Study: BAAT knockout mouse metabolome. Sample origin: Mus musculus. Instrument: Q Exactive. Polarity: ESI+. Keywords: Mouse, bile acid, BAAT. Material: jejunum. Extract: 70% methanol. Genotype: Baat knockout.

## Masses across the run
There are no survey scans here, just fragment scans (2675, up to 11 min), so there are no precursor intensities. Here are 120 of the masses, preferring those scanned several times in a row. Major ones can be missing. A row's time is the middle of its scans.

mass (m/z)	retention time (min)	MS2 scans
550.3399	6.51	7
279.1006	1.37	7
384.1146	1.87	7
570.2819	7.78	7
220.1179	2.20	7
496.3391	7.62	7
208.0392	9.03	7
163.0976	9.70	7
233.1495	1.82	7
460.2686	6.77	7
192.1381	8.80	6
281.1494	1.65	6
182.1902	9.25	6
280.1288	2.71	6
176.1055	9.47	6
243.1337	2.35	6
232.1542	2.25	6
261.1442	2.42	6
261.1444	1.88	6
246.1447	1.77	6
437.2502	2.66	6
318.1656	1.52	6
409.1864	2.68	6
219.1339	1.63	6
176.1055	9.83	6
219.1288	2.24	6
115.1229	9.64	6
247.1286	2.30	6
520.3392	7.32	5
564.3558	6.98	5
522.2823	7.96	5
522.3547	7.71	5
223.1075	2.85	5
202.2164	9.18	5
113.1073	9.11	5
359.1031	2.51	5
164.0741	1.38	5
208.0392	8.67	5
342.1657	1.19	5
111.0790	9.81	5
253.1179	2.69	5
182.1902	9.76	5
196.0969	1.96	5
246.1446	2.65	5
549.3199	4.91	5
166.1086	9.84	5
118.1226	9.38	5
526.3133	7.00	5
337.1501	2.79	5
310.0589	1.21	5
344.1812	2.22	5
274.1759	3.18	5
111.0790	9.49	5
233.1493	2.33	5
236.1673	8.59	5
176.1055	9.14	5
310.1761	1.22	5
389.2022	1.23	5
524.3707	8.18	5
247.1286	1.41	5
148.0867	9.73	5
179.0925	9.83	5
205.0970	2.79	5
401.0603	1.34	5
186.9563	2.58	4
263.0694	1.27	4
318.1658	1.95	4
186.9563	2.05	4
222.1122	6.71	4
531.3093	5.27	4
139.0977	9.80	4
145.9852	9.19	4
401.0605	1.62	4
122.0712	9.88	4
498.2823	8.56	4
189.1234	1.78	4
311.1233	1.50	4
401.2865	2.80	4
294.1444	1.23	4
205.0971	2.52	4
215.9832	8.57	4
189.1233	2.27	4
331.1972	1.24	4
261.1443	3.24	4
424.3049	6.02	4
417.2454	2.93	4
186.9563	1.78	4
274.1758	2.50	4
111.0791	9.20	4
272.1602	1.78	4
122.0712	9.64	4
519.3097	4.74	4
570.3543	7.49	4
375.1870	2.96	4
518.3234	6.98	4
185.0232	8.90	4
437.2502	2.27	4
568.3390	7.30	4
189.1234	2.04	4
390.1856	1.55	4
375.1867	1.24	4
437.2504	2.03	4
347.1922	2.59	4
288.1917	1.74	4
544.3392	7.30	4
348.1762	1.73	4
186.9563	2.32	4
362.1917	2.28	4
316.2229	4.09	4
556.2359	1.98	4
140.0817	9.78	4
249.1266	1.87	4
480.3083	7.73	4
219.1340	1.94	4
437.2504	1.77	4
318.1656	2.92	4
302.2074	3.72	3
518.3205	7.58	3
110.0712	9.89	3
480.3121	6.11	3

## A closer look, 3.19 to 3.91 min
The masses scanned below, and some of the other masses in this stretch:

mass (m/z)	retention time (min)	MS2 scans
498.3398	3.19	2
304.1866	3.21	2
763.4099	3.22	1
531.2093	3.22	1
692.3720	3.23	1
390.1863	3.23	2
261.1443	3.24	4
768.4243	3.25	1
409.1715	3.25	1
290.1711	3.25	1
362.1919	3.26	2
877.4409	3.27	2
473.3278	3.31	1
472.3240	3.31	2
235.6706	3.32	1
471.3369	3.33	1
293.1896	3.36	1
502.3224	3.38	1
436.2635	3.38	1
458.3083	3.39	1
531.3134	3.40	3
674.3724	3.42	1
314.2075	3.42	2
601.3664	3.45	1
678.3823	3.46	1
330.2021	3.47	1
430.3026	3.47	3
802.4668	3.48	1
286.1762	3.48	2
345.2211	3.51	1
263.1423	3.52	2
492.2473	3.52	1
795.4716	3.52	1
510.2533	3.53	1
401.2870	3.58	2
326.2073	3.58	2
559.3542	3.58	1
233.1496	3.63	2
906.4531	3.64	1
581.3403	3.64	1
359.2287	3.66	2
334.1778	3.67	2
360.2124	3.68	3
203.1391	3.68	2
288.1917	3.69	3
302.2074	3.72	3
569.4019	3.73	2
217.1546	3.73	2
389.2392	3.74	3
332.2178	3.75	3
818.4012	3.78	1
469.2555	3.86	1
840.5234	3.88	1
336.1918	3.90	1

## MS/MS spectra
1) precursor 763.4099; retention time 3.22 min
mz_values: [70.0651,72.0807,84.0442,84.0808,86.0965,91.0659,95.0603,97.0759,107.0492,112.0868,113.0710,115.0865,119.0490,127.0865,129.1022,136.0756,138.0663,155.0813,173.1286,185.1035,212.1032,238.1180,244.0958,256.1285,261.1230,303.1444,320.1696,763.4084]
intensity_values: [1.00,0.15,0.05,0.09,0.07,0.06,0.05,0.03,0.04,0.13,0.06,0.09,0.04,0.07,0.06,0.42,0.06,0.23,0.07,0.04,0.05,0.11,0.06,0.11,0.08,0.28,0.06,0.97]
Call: Low-mass fragments fit 173.1286 C8H17N2O2+, 155.0813 C7H11N2O2+, 138.0663 C6H8N3O+, 136.0756 C8H10NO+, 129.1022 C6H13N2O+, 127.0865 C6H11N2O+, 115.0865 C5H11N2O+, 113.0710 C5H9N2O+, 112.0868 C5H10N3+, 86.0965 C5H12N+, 84.0808 C5H10N+, 72.0807 C4H10N+, 70.0651 C4H8N+.

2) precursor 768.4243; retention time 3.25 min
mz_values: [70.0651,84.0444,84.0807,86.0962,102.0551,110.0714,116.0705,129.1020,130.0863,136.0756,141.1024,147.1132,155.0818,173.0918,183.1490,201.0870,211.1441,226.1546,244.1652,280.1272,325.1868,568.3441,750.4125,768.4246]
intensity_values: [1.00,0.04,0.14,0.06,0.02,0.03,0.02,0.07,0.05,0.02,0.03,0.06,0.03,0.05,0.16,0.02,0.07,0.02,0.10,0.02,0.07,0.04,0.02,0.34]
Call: Tentatively CC(C)CC(NC(=O)C1CCCN1C(=O)C(C)NC(=O)C(N)CCC(=O)O)C(=O)NC(CC(N)=O)C(=O)N1CCCC1C(=O)NC(CCCCN)C(=O)O or a related isomer (C34H57N9O11, [M+H]+). Estimated probability 0.51.
Annotated peaks:
  768.4246 C34H58N9O11+ (precursor)
  244.1652 C11H22N3O3+
  211.1441 C11H19N2O2+
  183.1490 C10H19N2O+
  173.0918 C7H13N2O3+
  147.1132 C6H15N2O2+
  130.0863 C6H12NO2+
  129.1020 C6H13N2O+
  86.0962 C5H12N+
  84.0807 C5H10N+
  70.0651 C4H8N+
Ranked candidates for C34H57N9O11 [M+H]+:
  0.21 CC(C)CC(NC(=O)C1CCCN1C(=O)C(C)NC(=O)C(N)CCC(=O)O)C(=O)NC(CC(N)=O)C(=O)N1CCCC1C(=O)NC(CCCCN)C(=O)O
  0.79 not listed

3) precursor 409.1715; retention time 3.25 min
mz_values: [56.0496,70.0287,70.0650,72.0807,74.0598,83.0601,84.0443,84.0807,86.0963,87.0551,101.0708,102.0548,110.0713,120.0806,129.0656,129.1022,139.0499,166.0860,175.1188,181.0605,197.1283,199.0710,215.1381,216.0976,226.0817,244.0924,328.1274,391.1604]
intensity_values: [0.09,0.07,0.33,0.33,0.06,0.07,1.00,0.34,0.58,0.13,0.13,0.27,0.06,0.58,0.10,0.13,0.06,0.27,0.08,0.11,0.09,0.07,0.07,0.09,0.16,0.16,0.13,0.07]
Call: Tentatively Gln-Asp-Phe, NC(=O)CCC(N)C(=O)NC(CC(=O)O)C(=O)NC(Cc1ccccc1)C(=O)O or a related isomer (C18H24N4O7, [M+H]+). Estimated probability 0.68.
Annotated peaks:
  391.1604 C18H23N4O6+
  328.1274 C14H20N2O7+•
  244.0924 C9H14N3O5+
  226.0817 C9H12N3O4+
  216.0976 C8H14N3O4+
  215.1381 C10H19N2O3+
  199.0710 C8H11N2O4+
  197.1283 C10H17N2O2+
  181.0605 C8H9N2O3+
  175.1188 C6H15N4O2+
  166.0860 C9H12NO2+
  139.0499 C6H7N2O2+
  129.1022 C6H13N2O+
  129.0656 C5H9N2O2+
  120.0806 C8H10N+
  110.0713 C5H8N3+
  102.0548 C4H8NO2+
  101.0708 C4H9N2O+
  87.0551 C3H7N2O+
  86.0963 C5H12N+
  84.0807 C5H10N+
  84.0443 C4H6NO+
  83.0601 C4H7N2+
  74.0598 C3H8NO+
  72.0807 C4H10N+
  70.0650 C4H8N+
  70.0287 C3H4NO+
  56.0496 C3H6N+

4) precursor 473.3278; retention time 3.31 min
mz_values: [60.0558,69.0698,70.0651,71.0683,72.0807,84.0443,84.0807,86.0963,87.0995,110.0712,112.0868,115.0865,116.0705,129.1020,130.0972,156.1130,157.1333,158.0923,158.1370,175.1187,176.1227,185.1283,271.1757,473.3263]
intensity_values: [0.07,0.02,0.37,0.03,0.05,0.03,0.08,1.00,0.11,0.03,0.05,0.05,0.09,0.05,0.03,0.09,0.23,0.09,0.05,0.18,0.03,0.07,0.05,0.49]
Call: Ion C21H42N7O5+, likely [M+H]+ of C21H41N7O5; structure open. What was isolated is the M+1 isotope of that ion. Estimated probability 0.72.

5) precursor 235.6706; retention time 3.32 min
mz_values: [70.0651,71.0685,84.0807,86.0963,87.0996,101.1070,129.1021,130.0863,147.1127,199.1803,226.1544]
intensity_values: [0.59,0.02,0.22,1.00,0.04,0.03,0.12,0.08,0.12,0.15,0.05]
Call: No annotation.

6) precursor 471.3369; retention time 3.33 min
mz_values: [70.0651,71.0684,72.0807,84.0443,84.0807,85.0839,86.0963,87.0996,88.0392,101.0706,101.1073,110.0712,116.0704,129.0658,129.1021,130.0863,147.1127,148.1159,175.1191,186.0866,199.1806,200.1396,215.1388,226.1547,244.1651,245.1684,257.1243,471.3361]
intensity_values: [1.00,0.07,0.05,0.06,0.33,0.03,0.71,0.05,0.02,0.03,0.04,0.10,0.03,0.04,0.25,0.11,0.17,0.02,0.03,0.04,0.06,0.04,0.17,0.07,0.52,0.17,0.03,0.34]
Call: Composition C23H44N5O5+; not identified further. What was isolated is the M+1 isotope of that ion. Estimated probability 0.93.

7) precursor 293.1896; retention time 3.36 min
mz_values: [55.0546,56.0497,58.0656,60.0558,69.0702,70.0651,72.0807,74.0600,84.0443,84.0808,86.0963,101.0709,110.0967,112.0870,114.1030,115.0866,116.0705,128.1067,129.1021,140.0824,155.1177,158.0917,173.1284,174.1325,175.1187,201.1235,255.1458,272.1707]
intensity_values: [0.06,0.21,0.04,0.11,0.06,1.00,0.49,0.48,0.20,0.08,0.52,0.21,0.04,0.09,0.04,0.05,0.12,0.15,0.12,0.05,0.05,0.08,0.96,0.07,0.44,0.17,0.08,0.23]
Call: Low-mass fragments fit 173.1284 C8H17N2O2+, 129.1021 C6H13N2O+, 128.1067 C7H14NO+, 116.0705 C5H10NO2+, 115.0866 C5H11N2O+, 101.0709 C4H9N2O+, 86.0963 C5H12N+, 84.0808 C5H10N+, 84.0443 C4H6NO+, 74.0600 C3H8NO+, 72.0807 C4H10N+, 70.0651 C4H8N+, 69.0702 C5H9+, 56.0497 C3H6N+, 55.0546 C4H7+.

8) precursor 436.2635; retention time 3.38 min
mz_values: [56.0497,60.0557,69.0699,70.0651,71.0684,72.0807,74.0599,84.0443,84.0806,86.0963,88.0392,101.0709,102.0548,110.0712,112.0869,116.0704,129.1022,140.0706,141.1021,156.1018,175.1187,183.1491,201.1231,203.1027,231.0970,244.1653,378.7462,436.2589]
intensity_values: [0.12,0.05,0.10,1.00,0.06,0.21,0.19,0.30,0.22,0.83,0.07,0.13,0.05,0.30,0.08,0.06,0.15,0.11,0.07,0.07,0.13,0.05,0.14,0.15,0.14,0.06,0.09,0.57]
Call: Low-mass fragments fit 156.1018 C8H14NO2+, 141.1021 C7H13N2O+, 140.0706 C7H10NO2+, 129.1022 C6H13N2O+, 116.0704 C5H10NO2+, 112.0869 C5H10N3+, 110.0712 C5H8N3+, 102.0548 C4H8NO2+, 101.0709 C4H9N2O+, 88.0392 C3H6NO2+, 86.0963 C5H12N+, 84.0806 C5H10N+, 84.0443 C4H6NO+, 74.0599 C3H8NO+, 72.0807 C4H10N+, 70.0651 C4H8N+, 69.0699 C5H9+, 56.0497 C3H6N+.

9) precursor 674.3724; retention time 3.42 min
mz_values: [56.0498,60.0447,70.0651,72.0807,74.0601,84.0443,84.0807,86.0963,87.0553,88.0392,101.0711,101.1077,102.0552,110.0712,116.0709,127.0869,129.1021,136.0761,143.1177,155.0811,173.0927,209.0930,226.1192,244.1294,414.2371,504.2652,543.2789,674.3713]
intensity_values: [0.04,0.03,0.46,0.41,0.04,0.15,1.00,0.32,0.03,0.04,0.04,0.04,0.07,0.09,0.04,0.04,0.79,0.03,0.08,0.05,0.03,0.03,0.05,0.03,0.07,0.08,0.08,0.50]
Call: Low-mass fragments fit 143.1177 C7H15N2O+, 129.1021 C6H13N2O+, 110.0712 C5H8N3+, 102.0552 C4H8NO2+, 86.0963 C5H12N+, 84.0807 C5H10N+, 84.0443 C4H6NO+, 72.0807 C4H10N+, 70.0651 C4H8N+.

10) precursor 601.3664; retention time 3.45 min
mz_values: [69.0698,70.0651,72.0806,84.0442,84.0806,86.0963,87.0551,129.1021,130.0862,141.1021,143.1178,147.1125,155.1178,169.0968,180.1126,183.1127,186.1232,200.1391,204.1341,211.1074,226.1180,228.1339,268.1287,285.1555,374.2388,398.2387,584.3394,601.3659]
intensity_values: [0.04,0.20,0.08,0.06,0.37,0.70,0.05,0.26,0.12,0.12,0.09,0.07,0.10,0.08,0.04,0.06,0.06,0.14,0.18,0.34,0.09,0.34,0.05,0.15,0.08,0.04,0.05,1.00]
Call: Ion C26H49N8O8+, likely [M+H]+ of C26H48N8O8; structure open. Estimated probability 0.85.
Annotated peaks:
  601.3659 C26H49N8O8+ (precursor)
  584.3394 C26H46N7O8+
  398.2387 C18H32N5O5+
  374.2388 C16H32N5O5+
  285.1555 C12H21N4O4+
  268.1287 C12H18N3O4+
  228.1339 C10H18N3O3+
  226.1180 C10H16N3O3+
  211.1074 C10H15N2O3+
  204.1341 C8H18N3O3+
  200.1391 C9H18N3O2+
  186.1232 C8H16N3O2+
  183.1127 C9H15N2O2+
  180.1126 C9H14N3O+
  169.0968 C8H13N2O2+
  155.1178 C8H15N2O+
  147.1125 C6H15N2O2+
  143.1178 C7H15N2O+
  141.1021 C7H13N2O+
  130.0862 C6H12NO2+
  129.1021 C6H13N2O+
  87.0551 C3H7N2O+
  86.0963 C5H12N+
  84.0806 C5H10N+
  84.0442 C4H6NO+
  72.0806 C4H10N+
  70.0651 C4H8N+
  69.0698 C5H9+

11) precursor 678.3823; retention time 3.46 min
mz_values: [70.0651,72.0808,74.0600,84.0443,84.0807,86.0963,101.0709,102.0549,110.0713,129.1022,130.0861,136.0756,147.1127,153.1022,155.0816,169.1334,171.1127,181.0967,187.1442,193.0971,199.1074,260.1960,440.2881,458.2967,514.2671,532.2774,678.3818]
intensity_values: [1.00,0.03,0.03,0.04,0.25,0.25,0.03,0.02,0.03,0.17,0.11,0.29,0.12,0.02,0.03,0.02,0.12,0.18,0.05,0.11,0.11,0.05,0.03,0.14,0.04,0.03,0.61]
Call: Low-mass fragments fit 171.1127 C8H15N2O2+, 147.1127 C6H15N2O2+, 136.0756 C8H10NO+, 130.0861 C6H12NO2+, 129.1022 C6H13N2O+, 86.0963 C5H12N+, 84.0807 C5H10N+, 70.0651 C4H8N+.

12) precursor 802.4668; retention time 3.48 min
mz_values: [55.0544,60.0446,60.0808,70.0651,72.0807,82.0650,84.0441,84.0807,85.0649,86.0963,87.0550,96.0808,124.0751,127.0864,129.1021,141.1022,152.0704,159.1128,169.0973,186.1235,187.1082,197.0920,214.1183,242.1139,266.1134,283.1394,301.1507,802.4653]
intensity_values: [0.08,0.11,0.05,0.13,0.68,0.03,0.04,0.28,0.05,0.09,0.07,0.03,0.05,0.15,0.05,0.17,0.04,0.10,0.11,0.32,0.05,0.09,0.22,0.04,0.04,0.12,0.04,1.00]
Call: Low-mass fragments fit 169.0973 C8H13N2O2+, 159.1128 C7H15N2O2+, 152.0704 C8H10NO2+, 141.1022 C7H13N2O+, 129.1021 C6H13N2O+, 127.0864 C6H11N2O+, 87.0550 C3H7N2O+, 86.0963 C5H12N+, 85.0649 C5H9O+, 84.0807 C5H10N+, 84.0441 C4H6NO+, 82.0650 C5H8N+, 72.0807 C4H10N+, 70.0651 C4H8N+, 60.0808 C3H10N+, 60.0446 C2H6NO+, 55.0544 C4H7+.

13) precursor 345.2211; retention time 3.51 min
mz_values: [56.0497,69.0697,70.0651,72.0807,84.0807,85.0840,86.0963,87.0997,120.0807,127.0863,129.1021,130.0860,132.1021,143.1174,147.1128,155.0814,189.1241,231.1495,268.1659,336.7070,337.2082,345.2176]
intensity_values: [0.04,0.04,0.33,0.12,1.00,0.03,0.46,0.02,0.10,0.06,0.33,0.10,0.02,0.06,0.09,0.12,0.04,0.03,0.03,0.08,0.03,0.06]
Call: Low-mass fragments fit 155.0814 C7H11N2O2+, 147.1128 C6H15N2O2+, 130.0860 C6H12NO2+, 129.1021 C6H13N2O+, 127.0863 C6H11N2O+, 120.0807 C8H10N+, 86.0963 C5H12N+, 84.0807 C5H10N+, 72.0807 C4H10N+, 70.0651 C4H8N+.

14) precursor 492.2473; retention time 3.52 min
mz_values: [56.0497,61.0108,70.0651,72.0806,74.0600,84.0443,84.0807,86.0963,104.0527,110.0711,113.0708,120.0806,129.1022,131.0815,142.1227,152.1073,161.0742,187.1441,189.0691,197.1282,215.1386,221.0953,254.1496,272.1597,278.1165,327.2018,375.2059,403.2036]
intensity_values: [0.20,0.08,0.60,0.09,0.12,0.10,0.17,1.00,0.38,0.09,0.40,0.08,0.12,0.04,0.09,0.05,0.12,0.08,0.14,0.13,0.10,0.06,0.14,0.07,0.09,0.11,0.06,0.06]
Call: Tentative composition C20H38N5O7S+. Estimated probability 0.69.
Annotated peaks:
  375.2059 C16H31N4O4S+
  327.2018 C15H27N4O4+
  278.1165 C10H20N3O4S+
  272.1597 C12H22N3O4+
  254.1496 C12H20N3O3+
  215.1386 C10H19N2O3+
  197.1282 C10H17N2O2+
  187.1441 C9H19N2O2+
  161.0742 C6H13N2OS+
  152.1073 C9H14NO+
  142.1227 C8H16NO+
  129.1022 C6H13N2O+
  120.0806 C8H10N+
  113.0708 C5H9N2O+
  110.0711 C5H8N3+
  104.0527 C4H10NS+
  86.0963 C5H12N+
  84.0807 C5H10N+
  84.0443 C4H6NO+
  74.0600 C3H8NO+
  72.0806 C4H10N+
  70.0651 C4H8N+
  61.0108 C2H5S+
  56.0497 C3H6N+

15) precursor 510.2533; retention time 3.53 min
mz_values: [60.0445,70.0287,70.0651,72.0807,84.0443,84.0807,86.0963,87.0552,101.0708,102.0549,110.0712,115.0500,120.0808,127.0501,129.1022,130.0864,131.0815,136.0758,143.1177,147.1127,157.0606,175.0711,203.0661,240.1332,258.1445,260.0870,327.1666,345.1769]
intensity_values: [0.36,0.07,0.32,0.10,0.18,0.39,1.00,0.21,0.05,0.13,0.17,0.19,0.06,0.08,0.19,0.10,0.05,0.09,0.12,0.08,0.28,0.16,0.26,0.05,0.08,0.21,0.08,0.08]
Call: Low-mass fragments fit 157.0606 C6H9N2O3+, 147.1127 C6H15N2O2+, 143.1177 C7H15N2O+, 136.0758 C8H10NO+, 131.0815 C5H11N2O2+, 130.0864 C6H12NO2+, 129.1022 C6H13N2O+, 127.0501 C5H7N2O2+, 120.0808 C8H10N+, 115.0500 C4H7N2O2+, 110.0712 C5H8N3+, 102.0549 C4H8NO2+, 87.0552 C3H7N2O+, 86.0963 C5H12N+, 84.0807 C5H10N+, 84.0443 C4H6NO+, 72.0807 C4H10N+, 70.0651 C4H8N+, 70.0287 C3H4NO+, 60.0445 C2H6NO+.

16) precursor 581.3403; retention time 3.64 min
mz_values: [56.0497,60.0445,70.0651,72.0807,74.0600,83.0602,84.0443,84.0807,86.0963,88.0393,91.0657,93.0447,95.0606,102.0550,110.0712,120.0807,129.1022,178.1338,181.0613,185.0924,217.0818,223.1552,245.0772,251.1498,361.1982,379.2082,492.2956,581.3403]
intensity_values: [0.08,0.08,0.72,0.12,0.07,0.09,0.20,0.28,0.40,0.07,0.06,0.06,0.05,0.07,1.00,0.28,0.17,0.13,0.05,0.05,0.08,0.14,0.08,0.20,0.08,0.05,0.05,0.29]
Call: Ion C26H45N8O7+, likely [M+H]+ of C26H44N8O7; structure open. Estimated probability 0.89. Class: Polypeptides.
Annotated peaks:
  581.3403 C26H45N8O7+ (precursor)
  379.2082 C17H27N6O4+
  361.1982 C17H25N6O3+
  251.1498 C12H19N4O2+
  223.1552 C11H19N4O+
  217.0818 C8H13N2O5+
  185.0924 C8H13N2O3+
  181.0613 C8H9N2O3+
  178.1338 C10H16N3+
  129.1022 C6H13N2O+
  120.0807 C8H10N+
  110.0712 C5H8N3+
  102.0550 C4H8NO2+
  95.0606 C5H7N2+
  93.0447 C5H5N2+
  88.0393 C3H6NO2+
  86.0963 C5H12N+
  84.0807 C5H10N+
  84.0443 C4H6NO+
  83.0602 C4H7N2+
  74.0600 C3H8NO+
  72.0807 C4H10N+
  70.0651 C4H8N+
  60.0445 C2H6NO+
  56.0497 C3H6N+
Ranked candidates for C26H44N8O7 [M+H]+:
  0.08 CC(C)CC(NC(=O)C(N)Cc1cnc[nH]1)C(=O)NC(CCC(N)=O)C(=O)NC(CC(C)C)C(=O)NC(C)C(=O)O (in silico)
  0.04 CC(C)CC(N)C(=O)NC(Cc1cnc[nH]1)C(=O)NC(CCC(N)=O)C(=O)NC(CC(C)C)C(=O)NC(C)C(=O)O (in silico)
  0.88 not listed

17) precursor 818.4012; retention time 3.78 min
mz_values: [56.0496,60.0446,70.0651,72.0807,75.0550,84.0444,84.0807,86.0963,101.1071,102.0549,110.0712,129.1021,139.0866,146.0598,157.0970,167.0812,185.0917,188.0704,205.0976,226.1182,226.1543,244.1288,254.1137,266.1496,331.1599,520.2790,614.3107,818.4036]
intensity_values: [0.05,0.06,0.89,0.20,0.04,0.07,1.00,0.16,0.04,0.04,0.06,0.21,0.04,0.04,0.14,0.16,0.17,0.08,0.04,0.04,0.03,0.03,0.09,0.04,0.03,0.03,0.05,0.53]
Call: Low-mass fragments fit 167.0812 C8H11N2O2+, 157.0970 C7H13N2O2+, 129.1021 C6H13N2O+, 110.0712 C5H8N3+, 86.0963 C5H12N+, 84.0807 C5H10N+, 84.0444 C4H6NO+, 72.0807 C4H10N+, 70.0651 C4H8N+, 60.0446 C2H6NO+.

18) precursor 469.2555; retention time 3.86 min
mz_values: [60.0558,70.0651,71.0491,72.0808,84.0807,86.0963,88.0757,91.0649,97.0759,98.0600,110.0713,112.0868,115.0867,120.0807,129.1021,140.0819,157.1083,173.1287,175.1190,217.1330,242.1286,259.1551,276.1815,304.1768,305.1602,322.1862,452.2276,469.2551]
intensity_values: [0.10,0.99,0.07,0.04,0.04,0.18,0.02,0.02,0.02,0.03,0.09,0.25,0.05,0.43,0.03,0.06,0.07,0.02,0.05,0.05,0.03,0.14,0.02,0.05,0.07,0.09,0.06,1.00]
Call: Tentatively Arg-Phe-Phe, NC(N)=NCCCC(N)C(=O)NC(Cc1ccccc1)C(=O)NC(Cc1ccccc1)C(=O)O or a related isomer (C24H32N6O4, [M+H]+). Estimated probability 0.69.
Annotated peaks:
  469.2551 C24H33N6O4+ (precursor)
  452.2276 C24H30N5O4+
  322.1862 C15H24N5O3+
  305.1602 C15H21N4O3+
  304.1768 C15H22N5O2+
  259.1551 C14H19N4O+
  217.1330 C13H17N2O+
  175.1190 C6H15N4O2+
  157.1083 C6H13N4O+
  140.0819 C6H10N3O+
  120.0807 C8H10N+
  115.0867 C5H11N2O+
  112.0868 C5H10N3+
  110.0713 C5H8N3+
  86.0963 C5H12N+
  84.0807 C5H10N+
  72.0808 C4H10N+
  71.0491 C4H7O+
  70.0651 C4H8N+

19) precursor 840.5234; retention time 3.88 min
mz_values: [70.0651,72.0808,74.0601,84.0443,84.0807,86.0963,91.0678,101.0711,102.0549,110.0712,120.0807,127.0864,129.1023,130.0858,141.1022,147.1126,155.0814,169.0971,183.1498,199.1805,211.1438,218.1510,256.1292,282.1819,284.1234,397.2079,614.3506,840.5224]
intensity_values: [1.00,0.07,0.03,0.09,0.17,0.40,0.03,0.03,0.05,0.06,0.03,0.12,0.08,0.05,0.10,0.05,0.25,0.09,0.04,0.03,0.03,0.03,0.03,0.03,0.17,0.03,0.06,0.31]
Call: Low-mass fragments fit 169.0971 C8H13N2O2+, 155.0814 C7H11N2O2+, 141.1022 C7H13N2O+, 129.1023 C6H13N2O+, 127.0864 C6H11N2O+, 110.0712 C5H8N3+, 86.0963 C5H12N+, 84.0807 C5H10N+, 84.0443 C4H6NO+, 72.0808 C4H10N+, 70.0651 C4H8N+.

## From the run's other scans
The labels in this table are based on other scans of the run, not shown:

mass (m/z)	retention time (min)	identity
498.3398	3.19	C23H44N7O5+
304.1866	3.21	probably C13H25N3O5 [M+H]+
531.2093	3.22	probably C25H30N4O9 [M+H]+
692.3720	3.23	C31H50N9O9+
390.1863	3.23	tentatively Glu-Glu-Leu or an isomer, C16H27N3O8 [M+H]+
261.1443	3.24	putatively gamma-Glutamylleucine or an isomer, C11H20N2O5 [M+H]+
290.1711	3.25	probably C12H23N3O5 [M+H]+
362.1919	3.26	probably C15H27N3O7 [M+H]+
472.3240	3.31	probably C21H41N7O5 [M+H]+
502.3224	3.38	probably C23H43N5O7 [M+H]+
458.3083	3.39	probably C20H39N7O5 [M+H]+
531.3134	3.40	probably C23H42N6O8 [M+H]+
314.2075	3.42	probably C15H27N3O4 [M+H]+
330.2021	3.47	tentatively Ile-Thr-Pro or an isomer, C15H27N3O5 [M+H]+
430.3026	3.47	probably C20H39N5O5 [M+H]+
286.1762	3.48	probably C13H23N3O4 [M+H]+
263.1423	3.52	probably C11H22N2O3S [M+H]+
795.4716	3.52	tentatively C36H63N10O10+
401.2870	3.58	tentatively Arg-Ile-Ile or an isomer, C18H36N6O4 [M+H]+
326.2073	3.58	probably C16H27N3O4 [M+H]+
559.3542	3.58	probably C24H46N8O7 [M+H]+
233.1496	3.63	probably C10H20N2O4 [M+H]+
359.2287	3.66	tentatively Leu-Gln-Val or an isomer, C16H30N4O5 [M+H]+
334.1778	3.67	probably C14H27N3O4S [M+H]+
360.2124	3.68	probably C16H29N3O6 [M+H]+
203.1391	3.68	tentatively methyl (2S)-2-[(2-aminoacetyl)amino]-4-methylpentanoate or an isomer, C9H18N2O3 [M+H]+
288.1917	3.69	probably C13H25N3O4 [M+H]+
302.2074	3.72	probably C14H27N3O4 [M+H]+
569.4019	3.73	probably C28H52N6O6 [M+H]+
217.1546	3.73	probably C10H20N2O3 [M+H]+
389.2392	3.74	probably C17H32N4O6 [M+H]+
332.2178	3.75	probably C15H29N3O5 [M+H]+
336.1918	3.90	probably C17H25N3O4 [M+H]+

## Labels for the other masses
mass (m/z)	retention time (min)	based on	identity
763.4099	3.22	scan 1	unknown
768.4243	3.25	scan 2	tentatively CC(C)CC(NC(=O)C1CCCN1C(=O)C(C)NC(=O)C(N)CCC(=O)O)C(=O)NC(CC(N)=O)C(=O)N1CCCC1C(=O)NC(CCCCN)C(=O)O or an isomer, C34H57N9O11 [M+H]+
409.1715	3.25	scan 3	tentatively Gln-Asp-Phe or an isomer, C18H24N4O7 [M+H]+
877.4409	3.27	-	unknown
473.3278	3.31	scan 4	perhaps an isotope peak of C21H42N7O5+
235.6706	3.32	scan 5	unknown
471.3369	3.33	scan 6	perhaps an isotope peak of C23H44N5O5+
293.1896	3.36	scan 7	unknown
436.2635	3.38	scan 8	unknown
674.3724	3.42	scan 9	unknown
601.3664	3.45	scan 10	probably C26H48N8O8 [M+H]+
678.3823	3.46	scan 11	unknown
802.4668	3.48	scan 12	unknown
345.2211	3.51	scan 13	unknown
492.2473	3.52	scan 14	tentatively C20H38N5O7S+
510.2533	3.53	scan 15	unknown
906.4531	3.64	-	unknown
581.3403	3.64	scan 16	probably C26H44N8O7 [M+H]+
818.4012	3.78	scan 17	unknown
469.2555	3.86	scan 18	tentatively Arg-Phe-Phe or an isomer, C24H32N6O4 [M+H]+
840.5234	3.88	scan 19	unknown